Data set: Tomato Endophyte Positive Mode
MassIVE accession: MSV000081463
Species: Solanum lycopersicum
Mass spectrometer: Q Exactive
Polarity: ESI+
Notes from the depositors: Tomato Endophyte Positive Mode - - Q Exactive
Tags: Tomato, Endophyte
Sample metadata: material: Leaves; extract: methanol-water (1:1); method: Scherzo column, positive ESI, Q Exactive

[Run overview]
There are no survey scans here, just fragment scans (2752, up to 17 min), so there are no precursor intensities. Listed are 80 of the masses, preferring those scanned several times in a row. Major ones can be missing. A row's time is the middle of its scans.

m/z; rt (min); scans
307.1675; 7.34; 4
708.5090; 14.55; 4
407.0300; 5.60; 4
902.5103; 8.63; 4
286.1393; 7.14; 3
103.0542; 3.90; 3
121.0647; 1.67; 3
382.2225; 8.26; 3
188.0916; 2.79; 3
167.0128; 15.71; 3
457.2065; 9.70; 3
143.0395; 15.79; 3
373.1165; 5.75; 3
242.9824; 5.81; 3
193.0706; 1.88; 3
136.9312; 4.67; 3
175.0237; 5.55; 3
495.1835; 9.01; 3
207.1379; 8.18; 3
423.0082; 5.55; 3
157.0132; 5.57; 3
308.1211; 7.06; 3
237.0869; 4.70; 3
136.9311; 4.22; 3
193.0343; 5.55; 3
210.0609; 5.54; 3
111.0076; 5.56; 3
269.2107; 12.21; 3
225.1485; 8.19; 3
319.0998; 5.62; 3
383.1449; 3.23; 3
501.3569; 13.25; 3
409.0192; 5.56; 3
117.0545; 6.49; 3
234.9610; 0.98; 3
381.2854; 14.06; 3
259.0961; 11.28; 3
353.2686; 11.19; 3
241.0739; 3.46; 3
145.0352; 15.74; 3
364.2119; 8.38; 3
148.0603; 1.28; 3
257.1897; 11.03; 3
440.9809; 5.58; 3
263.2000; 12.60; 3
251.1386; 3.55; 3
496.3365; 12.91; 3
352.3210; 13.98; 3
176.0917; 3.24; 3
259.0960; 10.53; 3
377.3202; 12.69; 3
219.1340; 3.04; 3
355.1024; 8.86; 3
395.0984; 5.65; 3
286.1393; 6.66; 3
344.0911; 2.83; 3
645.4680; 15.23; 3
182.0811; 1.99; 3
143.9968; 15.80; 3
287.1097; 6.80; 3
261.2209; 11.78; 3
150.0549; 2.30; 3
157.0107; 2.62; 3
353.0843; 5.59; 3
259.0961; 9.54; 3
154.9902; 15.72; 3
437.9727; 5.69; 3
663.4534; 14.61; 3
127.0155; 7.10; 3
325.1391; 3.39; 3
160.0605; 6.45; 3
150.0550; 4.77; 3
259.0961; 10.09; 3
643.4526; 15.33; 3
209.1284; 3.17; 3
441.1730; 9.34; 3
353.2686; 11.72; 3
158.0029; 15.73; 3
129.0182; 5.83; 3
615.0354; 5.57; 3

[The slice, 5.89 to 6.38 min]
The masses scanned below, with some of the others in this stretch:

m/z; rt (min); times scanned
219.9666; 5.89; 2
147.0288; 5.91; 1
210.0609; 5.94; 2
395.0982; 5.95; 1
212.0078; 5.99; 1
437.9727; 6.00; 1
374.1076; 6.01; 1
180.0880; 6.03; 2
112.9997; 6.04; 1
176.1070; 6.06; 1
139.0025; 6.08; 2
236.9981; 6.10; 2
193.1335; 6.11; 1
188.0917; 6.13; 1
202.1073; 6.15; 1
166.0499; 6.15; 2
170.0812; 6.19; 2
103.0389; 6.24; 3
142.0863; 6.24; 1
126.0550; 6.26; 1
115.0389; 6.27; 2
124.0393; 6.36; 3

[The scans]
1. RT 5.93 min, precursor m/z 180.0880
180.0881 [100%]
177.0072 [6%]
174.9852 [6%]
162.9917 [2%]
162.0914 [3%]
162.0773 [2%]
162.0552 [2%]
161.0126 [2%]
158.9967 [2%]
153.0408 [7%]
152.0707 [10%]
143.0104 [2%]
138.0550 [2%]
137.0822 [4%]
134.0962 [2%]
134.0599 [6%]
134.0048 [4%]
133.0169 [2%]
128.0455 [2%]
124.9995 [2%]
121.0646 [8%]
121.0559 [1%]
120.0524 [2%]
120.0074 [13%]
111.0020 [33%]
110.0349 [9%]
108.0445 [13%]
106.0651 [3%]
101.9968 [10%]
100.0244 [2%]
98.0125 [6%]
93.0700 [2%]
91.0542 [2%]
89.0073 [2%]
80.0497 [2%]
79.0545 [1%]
Ion formula probably C7H10N5O+.

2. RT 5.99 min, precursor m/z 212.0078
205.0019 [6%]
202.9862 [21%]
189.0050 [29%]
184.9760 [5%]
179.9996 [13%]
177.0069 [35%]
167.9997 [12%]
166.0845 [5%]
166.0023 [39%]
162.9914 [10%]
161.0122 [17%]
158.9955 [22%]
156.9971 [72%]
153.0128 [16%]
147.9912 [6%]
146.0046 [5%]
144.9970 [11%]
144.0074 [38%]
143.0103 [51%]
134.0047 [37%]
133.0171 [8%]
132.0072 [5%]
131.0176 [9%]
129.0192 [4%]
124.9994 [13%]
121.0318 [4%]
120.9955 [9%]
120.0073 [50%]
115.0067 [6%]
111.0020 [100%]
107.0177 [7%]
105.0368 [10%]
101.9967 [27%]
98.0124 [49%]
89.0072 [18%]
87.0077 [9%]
Mass differences fit CH2O2 to 166.0023.

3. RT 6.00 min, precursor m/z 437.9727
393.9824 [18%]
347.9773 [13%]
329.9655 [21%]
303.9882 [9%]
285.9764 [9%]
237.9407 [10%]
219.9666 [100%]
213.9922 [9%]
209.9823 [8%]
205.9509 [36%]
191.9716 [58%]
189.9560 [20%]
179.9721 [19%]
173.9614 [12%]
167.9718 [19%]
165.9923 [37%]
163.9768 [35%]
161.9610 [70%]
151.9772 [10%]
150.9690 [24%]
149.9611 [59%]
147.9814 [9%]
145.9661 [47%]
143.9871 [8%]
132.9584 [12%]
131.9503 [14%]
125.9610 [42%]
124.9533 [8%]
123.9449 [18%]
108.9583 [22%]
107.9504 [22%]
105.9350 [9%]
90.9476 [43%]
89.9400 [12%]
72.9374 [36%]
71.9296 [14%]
Likely inorganic or metal-containing ion. Estimated probability 0.80.

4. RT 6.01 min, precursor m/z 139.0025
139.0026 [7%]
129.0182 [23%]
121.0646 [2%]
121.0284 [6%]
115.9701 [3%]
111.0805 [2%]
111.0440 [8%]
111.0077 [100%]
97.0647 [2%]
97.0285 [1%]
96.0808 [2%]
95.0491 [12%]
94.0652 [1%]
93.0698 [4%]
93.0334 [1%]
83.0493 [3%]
Composition C6H3O4+; not identified further. Estimated probability 0.98.
Peak assignments:
139.0026 precursor
111.0077 C5H3O3+

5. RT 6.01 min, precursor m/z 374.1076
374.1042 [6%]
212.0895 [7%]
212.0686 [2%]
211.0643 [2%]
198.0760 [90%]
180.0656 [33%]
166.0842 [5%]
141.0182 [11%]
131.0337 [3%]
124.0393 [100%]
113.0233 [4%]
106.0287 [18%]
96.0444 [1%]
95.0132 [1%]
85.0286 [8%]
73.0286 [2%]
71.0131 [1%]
Composition C15H20NO10+; not identified further. Estimated probability 1.00. Likely class: Organooxygen compounds.
Peak assignments:
374.1042 precursor
198.0760 C9H12NO4+
180.0656 C9H10NO3+
141.0182 C6H5O4+
124.0393 C6H6NO2+
113.0233 C5H5O3+
106.0287 C6H4NO+
85.0286 C4H5O2+

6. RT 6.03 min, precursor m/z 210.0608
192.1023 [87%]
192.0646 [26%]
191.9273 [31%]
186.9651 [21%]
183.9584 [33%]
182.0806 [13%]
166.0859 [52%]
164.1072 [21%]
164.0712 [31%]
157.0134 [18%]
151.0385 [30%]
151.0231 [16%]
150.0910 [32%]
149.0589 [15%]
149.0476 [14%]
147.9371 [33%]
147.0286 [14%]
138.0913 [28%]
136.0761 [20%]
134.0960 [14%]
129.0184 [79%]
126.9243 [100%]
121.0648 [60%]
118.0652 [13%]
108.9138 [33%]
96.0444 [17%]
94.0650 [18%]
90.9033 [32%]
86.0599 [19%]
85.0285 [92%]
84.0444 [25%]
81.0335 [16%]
Composition C6H12NO7+; not identified further. A better scan would help confirm this.

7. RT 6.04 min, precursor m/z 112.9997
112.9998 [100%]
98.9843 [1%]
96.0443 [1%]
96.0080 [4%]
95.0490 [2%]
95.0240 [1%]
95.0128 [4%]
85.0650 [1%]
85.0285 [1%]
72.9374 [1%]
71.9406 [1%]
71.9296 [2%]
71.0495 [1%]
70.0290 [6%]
Ion formula probably CH6O4P+.

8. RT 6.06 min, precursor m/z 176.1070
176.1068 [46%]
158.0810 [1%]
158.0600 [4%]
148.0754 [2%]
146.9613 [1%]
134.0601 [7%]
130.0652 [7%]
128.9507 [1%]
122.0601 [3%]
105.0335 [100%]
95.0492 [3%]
Composition C11H14NO+; not identified further. Estimated probability 0.99.
Peak assignments:
176.1068 precursor
134.0601 C8H8NO+
130.0652 C9H8N+
105.0335 C7H5O+

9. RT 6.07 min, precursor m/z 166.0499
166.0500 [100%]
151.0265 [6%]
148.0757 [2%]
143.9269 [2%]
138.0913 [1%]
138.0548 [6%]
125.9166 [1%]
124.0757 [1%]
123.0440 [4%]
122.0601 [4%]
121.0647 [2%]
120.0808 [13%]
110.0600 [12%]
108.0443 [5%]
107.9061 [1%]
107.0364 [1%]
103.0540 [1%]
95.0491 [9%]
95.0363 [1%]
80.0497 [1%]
Likely formula C8H7NO3 ([M+H]+, ion C8H8NO3+). Estimated probability 0.87.
Peak assignments:
166.0500 precursor
151.0265 C7H5NO3+•
138.0548 C7H8NO2+
123.0440 C7H7O2+
122.0601 C7H8NO+
110.0600 C6H8NO+
108.0443 C6H6NO+
95.0491 C6H7O+
80.0497 C5H6N+
Candidates for C8H7NO3 [M+H]+, with the chance of each:
Coixol, COc1ccc2nc(O)oc2c1 (45%)
5-methoxy-3H-1,3-benzoxazol-2-one, COc1ccc2oc(=O)[nH]c2c1 (11%)
other (44%)

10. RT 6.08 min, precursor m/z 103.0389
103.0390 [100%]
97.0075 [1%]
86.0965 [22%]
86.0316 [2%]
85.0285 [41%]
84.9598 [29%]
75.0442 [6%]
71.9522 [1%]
Mass differences fit H2O to 85.0285, CO to 75.0442. Fragments with one fitting formula: 85.0285 C4H5O2+, 75.0442 C3H7O2+.

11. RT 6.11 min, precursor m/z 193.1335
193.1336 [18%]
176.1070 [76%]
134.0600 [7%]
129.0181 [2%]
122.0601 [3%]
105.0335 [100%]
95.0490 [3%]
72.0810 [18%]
Tentatively Aminobutyl benzamide, NCCCCNC(=O)c1ccccc1 (C11H16N2O, [M+H]+). Estimated probability 0.68. Likely class: Benzene and substituted derivatives.
Peak assignments:
193.1336 precursor
176.1070 C11H14NO+
134.0600 C8H8NO+
105.0335 C7H5O+
72.0810 C4H10N+
Candidates for C11H16N2O [M+H]+, with the chance of each:
Aminobutyl benzamide, NCCCCNC(=O)c1ccccc1 (68%)
other (32%)

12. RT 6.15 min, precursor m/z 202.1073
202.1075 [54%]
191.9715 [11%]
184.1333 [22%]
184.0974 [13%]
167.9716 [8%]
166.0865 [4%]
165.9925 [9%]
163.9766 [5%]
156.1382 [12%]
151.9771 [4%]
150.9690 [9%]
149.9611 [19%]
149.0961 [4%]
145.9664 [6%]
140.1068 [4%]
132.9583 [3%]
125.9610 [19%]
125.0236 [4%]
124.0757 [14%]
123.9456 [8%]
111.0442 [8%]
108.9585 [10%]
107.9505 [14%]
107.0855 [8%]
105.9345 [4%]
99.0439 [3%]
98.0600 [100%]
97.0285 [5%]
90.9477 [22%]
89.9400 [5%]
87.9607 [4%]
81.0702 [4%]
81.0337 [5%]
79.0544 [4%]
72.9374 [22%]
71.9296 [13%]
Composition C9H16NO4+; not identified further.

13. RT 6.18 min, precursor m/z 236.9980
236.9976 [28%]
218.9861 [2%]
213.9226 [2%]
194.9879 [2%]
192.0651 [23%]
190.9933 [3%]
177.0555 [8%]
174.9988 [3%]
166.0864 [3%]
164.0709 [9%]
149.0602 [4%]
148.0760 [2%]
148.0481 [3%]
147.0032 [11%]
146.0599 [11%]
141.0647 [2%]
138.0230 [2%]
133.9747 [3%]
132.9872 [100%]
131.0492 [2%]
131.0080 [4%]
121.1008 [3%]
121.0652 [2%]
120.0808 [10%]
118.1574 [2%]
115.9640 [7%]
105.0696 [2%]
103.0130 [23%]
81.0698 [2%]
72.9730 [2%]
Tentative formulas, best first: C8H10ClO4S+ 0.23.

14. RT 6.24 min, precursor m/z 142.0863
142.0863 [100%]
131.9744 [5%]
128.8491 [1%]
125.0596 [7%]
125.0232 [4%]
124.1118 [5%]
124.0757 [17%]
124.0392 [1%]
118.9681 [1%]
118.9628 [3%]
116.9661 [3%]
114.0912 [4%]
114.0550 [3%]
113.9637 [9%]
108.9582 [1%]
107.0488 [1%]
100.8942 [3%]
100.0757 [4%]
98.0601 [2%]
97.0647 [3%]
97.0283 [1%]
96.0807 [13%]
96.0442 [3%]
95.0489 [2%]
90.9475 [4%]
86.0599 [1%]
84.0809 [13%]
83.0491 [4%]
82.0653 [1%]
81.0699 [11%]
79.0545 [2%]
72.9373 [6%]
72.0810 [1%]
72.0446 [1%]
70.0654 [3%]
Ion formula probably C7H12NO2+. Estimated probability 0.85.
Peak assignments:
142.0863 precursor
125.0596 C7H9O2+
124.0757 C7H10NO+
114.0912 C6H12NO+
114.0550 C5H8NO2+
100.0757 C5H10NO+
98.0601 C5H8NO+
97.0647 C6H9O+
97.0283 C5H5O2+
96.0807 C6H10N+
96.0442 C5H6NO+
95.0489 C6H7O+
86.0599 C4H8NO+
84.0809 C5H10N+
83.0491 C5H7O+
82.0653 C5H8N+
81.0699 C6H9+
79.0545 C6H7+
72.0810 C4H10N+
72.0446 C3H6NO+
70.0654 C4H8N+

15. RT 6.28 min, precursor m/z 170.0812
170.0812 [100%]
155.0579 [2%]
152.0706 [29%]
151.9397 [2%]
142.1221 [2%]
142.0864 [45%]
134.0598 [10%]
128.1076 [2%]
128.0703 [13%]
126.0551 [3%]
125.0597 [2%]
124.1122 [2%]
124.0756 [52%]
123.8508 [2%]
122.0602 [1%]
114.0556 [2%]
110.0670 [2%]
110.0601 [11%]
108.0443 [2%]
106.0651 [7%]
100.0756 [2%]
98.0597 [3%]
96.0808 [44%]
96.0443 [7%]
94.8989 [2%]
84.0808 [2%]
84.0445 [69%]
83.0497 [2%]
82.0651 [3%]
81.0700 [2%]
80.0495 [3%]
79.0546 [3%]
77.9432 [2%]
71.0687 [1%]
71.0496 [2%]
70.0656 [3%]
Composition C8H12NO3+; not identified further. Estimated probability 1.00.
Peak assignments:
170.0812 precursor
152.0706 C8H10NO2+
142.0864 C7H12NO2+
134.0598 C8H8NO+
128.0703 C6H10NO2+
126.0551 C6H8NO2+
124.0756 C7H10NO+
110.0601 C6H8NO+
106.0651 C7H8N+
98.0597 C5H8NO+
96.0808 C6H10N+
96.0443 C5H6NO+
84.0445 C4H6NO+
82.0651 C5H8N+
80.0495 C5H6N+
79.0546 C6H7+
70.0656 C4H8N+

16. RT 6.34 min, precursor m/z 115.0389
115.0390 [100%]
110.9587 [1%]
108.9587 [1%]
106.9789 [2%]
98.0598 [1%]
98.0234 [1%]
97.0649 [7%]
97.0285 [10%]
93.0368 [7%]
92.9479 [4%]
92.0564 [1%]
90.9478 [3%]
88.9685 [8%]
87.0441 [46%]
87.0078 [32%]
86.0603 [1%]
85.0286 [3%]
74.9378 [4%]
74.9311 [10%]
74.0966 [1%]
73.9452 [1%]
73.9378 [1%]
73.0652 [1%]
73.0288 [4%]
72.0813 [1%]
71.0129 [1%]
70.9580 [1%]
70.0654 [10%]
Mass differences fit H2O to 97.0285, CO to 87.0441, C2H4 to 87.0078. Fragments with one fitting formula: 97.0285 C5H5O2+, 87.0441 C4H7O2+, 87.0078 C3H3O3+, 85.0286 C4H5O2+, 73.0288 C3H5O2+.

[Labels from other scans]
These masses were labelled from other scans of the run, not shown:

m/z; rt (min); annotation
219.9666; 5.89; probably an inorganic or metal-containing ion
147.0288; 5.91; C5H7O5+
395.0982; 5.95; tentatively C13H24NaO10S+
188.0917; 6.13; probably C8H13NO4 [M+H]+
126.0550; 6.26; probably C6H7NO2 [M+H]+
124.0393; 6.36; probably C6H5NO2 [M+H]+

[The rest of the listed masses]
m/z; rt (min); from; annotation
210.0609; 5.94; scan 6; probably C6H12NO7+
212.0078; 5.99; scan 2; no label
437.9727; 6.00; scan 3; probably an inorganic or metal-containing ion
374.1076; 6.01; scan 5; C15H20NO10+
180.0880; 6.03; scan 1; tentatively C7H10N5O+
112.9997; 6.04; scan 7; tentatively CH6O4P+
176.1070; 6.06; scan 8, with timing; probably [M+H-NH3]+ of the molecule that gives 193.1335 (tentatively Aminobutyl benzamide)
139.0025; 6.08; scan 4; C6H3O4+
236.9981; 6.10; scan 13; no label
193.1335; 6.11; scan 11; tentatively Aminobutyl benzamide, C11H16N2O [M+H]+
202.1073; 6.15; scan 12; probably C9H16NO4+
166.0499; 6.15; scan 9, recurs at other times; probably C8H7NO3 [M+H]+ (perhaps background, or a peak's tail)
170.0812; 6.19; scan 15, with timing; probably [M+H-H2O]+ of the molecule that gives 188.0917 (C8H13NO4)
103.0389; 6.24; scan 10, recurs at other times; no label (perhaps background, or a peak's tail)
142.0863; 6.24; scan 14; tentatively C7H12NO2+
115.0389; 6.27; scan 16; no label

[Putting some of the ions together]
- At 6.11 min, 2 masses probably come from one molecule, tentatively Aminobutyl benzamide (C11H16N2O): 193.1335 [M+H]+ and 176.1070 [M+H-NH3]+.
- At 6.13 min, 2 masses probably come from one molecule, C8H13NO4: 188.0917 [M+H]+ and 170.0812 [M+H-H2O]+.